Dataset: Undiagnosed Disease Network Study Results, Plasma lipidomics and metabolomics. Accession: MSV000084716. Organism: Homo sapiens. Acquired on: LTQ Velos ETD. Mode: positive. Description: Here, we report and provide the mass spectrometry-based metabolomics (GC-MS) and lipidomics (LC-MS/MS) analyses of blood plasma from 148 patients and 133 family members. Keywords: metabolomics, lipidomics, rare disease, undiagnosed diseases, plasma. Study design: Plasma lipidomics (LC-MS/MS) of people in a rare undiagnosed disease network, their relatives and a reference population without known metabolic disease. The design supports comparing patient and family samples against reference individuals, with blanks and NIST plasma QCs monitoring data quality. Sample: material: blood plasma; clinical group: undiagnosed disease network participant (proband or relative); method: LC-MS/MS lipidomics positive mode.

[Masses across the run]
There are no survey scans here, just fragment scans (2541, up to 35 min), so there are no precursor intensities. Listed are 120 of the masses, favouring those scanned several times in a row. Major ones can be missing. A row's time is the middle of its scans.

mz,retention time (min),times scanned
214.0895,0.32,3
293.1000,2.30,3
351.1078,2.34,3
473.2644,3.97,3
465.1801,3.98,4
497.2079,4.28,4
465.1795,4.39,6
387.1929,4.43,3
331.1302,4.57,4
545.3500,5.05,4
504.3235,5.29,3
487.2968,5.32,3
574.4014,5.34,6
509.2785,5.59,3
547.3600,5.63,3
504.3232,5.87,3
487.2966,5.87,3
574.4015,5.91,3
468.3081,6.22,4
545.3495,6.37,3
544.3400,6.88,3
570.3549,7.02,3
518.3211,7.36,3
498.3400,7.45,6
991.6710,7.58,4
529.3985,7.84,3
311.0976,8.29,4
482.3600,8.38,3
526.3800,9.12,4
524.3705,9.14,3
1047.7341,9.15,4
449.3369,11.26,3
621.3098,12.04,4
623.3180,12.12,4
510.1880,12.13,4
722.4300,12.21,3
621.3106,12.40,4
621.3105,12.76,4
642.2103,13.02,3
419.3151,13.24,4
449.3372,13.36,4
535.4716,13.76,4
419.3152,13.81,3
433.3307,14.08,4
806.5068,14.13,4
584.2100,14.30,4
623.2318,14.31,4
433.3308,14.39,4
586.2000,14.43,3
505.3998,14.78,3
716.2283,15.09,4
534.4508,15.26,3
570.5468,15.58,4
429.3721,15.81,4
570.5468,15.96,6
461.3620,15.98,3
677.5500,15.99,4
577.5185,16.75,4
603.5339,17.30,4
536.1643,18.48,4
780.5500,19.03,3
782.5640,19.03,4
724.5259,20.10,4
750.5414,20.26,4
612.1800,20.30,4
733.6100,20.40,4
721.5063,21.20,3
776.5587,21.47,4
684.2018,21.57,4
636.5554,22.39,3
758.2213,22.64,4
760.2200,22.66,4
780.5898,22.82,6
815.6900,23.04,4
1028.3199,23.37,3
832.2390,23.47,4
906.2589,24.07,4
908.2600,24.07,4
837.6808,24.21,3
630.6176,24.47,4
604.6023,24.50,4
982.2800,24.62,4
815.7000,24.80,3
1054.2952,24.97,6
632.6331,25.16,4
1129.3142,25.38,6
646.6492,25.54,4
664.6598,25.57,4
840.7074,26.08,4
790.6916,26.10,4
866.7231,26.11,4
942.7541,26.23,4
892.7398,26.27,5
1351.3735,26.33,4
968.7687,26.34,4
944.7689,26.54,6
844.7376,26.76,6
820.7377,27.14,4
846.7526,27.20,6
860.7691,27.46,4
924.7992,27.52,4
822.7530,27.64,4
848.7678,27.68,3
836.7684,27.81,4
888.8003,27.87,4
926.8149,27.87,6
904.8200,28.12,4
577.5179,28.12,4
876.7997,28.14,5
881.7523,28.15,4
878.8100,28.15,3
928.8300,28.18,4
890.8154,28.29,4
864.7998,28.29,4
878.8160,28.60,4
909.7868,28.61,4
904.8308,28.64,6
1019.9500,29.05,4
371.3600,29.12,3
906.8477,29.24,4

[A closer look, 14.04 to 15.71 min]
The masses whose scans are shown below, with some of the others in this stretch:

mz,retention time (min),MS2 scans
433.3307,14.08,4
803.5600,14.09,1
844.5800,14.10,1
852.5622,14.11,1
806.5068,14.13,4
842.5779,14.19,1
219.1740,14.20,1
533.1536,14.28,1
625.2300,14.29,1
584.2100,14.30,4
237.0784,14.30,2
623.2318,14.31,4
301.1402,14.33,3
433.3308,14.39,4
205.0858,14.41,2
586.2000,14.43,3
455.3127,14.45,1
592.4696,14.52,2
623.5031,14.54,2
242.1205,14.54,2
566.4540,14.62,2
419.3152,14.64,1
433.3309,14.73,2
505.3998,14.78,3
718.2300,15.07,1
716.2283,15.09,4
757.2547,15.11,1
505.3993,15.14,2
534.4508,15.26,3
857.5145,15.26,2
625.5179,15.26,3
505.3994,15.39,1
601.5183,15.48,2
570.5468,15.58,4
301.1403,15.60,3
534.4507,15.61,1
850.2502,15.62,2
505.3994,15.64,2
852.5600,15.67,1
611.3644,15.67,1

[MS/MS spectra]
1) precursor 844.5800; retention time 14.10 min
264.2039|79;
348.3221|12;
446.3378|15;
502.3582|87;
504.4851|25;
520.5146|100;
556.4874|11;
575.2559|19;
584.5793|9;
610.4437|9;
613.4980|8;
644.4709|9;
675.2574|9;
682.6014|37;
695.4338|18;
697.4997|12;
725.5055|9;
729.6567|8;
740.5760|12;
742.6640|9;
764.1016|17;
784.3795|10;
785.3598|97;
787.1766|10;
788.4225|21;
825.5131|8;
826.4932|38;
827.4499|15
Best ion formula, uncertain: C49H83NO8P+. A better scan would help confirm this.

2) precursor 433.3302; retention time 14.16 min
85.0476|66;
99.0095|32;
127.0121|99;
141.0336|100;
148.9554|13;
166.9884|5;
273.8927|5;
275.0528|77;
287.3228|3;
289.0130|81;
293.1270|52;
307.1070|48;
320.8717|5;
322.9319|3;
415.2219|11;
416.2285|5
Best ion formula, uncertain: C27H45O4+. Some main peaks are unassigned, so the spectrum may be mixed.

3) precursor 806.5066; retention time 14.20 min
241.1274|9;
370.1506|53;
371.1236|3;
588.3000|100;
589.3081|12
Best ion formula, uncertain: C48H69N3NaO6+. A better scan would help confirm this.

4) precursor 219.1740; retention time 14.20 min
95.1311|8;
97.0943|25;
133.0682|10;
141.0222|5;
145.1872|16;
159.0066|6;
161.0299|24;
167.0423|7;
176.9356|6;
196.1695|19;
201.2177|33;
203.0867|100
Composition C15H23O+; not identified further. A better scan would help confirm this. Some main peaks are unassigned, so the spectrum may be mixed.

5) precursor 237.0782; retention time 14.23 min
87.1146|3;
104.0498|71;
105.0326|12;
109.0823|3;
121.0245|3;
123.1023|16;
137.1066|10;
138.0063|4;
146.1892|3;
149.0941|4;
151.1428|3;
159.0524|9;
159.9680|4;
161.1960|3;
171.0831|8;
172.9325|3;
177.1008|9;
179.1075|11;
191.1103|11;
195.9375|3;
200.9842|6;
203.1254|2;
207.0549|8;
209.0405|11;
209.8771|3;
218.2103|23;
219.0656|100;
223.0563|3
Best ion formula, uncertain: C12H14ClN2O+.

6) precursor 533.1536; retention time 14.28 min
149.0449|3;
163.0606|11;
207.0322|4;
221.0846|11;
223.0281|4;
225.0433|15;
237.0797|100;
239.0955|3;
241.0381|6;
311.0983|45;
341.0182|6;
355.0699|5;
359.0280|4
Tentative formulas, best first: C20H29N4O11S+ 0.26.

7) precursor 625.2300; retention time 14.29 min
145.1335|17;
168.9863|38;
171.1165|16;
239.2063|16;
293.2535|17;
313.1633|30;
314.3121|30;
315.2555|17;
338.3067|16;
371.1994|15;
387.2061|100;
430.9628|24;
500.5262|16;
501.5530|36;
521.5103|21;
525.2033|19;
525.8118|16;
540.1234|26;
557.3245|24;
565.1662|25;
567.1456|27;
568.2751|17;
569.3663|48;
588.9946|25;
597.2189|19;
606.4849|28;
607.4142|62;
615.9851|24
Fragments with one fitting formula: 171.1165 C13H15+, 145.1335 C7H17N2O+.

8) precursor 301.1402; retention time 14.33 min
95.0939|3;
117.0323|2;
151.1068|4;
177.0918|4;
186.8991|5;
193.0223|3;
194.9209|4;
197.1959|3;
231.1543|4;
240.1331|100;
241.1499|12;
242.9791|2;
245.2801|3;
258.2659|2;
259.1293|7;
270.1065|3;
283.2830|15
Composition C16H22NaO4+; not identified further. Another ion of the same compound would help confirm this.

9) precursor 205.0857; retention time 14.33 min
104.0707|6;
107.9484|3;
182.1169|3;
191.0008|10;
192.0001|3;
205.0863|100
Best ion formula, uncertain: C12H13O3+.

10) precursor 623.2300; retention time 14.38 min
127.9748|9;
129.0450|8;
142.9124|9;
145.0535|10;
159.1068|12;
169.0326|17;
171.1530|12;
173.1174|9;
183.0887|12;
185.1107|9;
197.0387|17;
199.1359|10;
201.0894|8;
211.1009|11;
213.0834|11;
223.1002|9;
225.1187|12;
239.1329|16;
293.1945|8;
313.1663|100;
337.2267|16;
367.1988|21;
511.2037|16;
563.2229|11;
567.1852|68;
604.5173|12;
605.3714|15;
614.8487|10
Fragments with one fitting formula: 173.1174 C9H17O3+, 129.0450 C8H5N2+.

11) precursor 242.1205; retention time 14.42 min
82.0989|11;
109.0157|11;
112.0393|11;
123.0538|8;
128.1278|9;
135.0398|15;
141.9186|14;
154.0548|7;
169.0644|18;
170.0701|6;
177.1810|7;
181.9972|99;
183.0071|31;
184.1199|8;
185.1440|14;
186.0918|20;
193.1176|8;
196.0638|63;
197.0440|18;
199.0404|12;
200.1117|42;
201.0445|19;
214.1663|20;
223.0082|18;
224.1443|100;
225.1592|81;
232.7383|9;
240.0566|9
Best ion formula, uncertain: C12H20NO2S+. A better scan would help confirm this. Some main peaks are unassigned, so the spectrum may be mixed.

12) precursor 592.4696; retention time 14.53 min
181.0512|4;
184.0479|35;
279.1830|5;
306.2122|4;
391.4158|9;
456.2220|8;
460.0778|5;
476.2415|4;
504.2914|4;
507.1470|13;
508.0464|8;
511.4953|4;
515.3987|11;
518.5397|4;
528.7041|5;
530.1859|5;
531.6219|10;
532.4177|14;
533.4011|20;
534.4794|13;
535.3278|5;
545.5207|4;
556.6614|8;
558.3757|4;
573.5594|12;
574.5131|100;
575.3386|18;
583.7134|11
Composition C32H67NO6P+; not identified further. A better scan would help confirm this. Some main peaks are unassigned, so the spectrum may be mixed.

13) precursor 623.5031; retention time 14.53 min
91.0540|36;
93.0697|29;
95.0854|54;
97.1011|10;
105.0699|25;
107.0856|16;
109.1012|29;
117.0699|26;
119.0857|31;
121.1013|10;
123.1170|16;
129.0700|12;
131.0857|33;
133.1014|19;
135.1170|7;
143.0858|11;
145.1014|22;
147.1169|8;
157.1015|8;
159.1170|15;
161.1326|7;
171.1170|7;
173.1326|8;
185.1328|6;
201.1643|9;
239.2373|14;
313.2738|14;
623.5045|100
Ion C41H67O4+, likely [M+H-H2O]+ of C41H68O5; structure open. Confidence 0.96. Likely class: Glycerolipids.
Assigned peaks: 91.0540 C7H7+ | 93.0697 C7H9+ | 95.0854 C7H11+ | 97.1011 C7H13+ | 105.0699 C8H9+ | 107.0856 C8H11+ | 109.1012 C8H13+ | 117.0699 C9H9+ | 119.0857 C9H11+ | 121.1013 C9H13+ | 123.1170 C9H15+ | 129.0700 C10H9+ | 131.0857 C10H11+ | 133.1014 C10H13+ | 135.1170 C10H15+ | 143.0858 C11H11+ | 145.1014 C11H13+ | 147.1169 C11H15+ | 157.1015 C12H13+ | 159.1170 C12H15+ | 161.1326 C12H17+ | 171.1170 C13H15+ | 173.1326 C13H17+ | 185.1328 C14H17+ | 201.1643 C15H21+ | 239.2373 C16H31O+ | 313.2738 C19H37O3+ | 623.5045 C41H67O4+ (precursor)

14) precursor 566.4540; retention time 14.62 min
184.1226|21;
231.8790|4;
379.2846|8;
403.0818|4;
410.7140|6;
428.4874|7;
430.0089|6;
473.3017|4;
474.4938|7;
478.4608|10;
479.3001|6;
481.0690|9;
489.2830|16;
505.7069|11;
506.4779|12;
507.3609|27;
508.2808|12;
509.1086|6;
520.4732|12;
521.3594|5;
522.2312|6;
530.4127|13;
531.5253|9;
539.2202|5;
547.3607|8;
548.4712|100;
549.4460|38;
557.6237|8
Composition C30H65NO6P+; not identified further. A better scan would help confirm this. Some main peaks are unassigned, so the spectrum may be mixed.

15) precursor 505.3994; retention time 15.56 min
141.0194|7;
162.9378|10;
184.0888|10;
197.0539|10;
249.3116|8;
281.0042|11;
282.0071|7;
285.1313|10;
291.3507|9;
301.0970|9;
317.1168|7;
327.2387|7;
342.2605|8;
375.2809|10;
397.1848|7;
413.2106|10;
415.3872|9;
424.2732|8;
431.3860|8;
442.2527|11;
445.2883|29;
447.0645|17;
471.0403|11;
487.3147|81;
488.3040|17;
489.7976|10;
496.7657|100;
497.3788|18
Best ion formula, uncertain: C30H53N2O4+. A better scan would help confirm this. Some main peaks are unassigned, so the spectrum may be mixed.

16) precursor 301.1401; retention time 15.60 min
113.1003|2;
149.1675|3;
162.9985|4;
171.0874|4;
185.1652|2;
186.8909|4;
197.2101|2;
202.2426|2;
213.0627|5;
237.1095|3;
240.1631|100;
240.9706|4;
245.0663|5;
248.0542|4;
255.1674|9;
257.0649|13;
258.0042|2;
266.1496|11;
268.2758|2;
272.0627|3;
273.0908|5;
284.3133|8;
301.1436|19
Best ion formula, uncertain: C16H22NaO4+. A better scan would help confirm this. Some main peaks are unassigned, so the spectrum may be mixed.

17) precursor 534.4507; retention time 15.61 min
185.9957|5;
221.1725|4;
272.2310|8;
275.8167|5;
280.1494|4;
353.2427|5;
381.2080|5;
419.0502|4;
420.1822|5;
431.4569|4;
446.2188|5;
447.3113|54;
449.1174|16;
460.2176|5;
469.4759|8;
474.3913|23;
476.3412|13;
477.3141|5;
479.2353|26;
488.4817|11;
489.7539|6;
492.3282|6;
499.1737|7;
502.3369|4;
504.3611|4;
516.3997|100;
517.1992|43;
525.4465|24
Best ion formula, uncertain: C33H60NO4+. Some main peaks are unassigned, so the spectrum may be mixed.

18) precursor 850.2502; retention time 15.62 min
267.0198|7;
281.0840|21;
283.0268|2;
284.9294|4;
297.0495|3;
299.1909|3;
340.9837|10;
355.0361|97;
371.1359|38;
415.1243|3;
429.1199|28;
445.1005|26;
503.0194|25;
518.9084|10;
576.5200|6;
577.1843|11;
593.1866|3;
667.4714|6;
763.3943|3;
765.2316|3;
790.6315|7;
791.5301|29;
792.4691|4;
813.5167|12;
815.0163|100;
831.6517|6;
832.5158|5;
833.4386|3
Reads as siloxane background ion. A better scan would help confirm this. Confidence 0.93.

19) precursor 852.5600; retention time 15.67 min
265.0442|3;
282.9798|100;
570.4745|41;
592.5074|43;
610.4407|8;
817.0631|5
Best ion formula, uncertain: C43H83NO13P+. Another ion of the same compound would help confirm this. Confidence 0.76.
Assigned peaks: 570.4745 C33H64NO6+

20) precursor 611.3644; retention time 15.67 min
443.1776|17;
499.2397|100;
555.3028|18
Best ion formula, uncertain: C40H52O3P+. Confidence 0.66. Likely class: Benzene and substituted derivatives.
Assigned peaks: 443.1776 C28H28O3P+ | 499.2397 C32H36O3P+ | 555.3028 C36H44O3P+
Candidates for C40H51O3P [M+H]+, with the chance of each: CC(C)(C)c1ccc(OP(Oc2ccc(-c3ccccc3)cc2)Oc2ccc(C(C)(C)C)cc2C(C)(C)C)c(C(C)(C)C)c1 (in silico): 10% | something else: 90%

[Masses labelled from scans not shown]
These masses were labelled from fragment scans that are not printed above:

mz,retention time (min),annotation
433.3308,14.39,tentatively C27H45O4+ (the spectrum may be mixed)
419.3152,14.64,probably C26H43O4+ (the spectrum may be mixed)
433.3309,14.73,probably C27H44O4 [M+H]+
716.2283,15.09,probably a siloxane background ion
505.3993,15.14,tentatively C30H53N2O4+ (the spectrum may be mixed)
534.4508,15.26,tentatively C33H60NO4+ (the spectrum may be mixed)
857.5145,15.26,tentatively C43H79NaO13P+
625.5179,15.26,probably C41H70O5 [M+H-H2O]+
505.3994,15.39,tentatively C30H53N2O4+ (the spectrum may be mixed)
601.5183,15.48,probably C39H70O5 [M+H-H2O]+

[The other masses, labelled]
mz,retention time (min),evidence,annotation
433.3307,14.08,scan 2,tentatively C27H45O4+ (the spectrum may be mixed)
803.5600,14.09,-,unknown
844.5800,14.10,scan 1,tentatively C49H83NO8P+
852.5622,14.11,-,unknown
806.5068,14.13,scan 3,tentatively C48H69N3NaO6+
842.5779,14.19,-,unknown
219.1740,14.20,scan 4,probably C15H23O+ (the spectrum may be mixed)
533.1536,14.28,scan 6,unknown
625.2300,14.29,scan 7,unknown
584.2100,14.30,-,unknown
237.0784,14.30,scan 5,tentatively C12H14ClN2O+
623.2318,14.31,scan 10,unknown
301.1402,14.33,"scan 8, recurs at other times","probably C16H22NaO4+ (perhaps background, or a peak's tail)"
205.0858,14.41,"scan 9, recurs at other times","tentatively C12H13O3+ (perhaps background, or a peak's tail)"
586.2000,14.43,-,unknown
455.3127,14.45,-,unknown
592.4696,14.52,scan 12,probably C32H67NO6P+ (the spectrum may be mixed)
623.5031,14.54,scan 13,probably C41H68O5 [M+H-H2O]+
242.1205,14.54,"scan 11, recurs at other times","tentatively C12H20NO2S+ (the spectrum may be mixed) (perhaps background, or a peak's tail)"
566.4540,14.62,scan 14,probably C30H65NO6P+ (the spectrum may be mixed)
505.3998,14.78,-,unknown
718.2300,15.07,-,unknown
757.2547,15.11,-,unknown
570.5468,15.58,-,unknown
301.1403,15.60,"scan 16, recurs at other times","tentatively C16H22NaO4+ (the spectrum may be mixed) (perhaps background, or a peak's tail)"
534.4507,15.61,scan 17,tentatively C33H60NO4+ (the spectrum may be mixed)
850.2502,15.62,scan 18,probably a siloxane background ion
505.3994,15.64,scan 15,tentatively C30H53N2O4+ (the spectrum may be mixed)
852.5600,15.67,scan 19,tentatively C43H83NO13P+
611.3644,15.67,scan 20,tentatively C40H52O3P+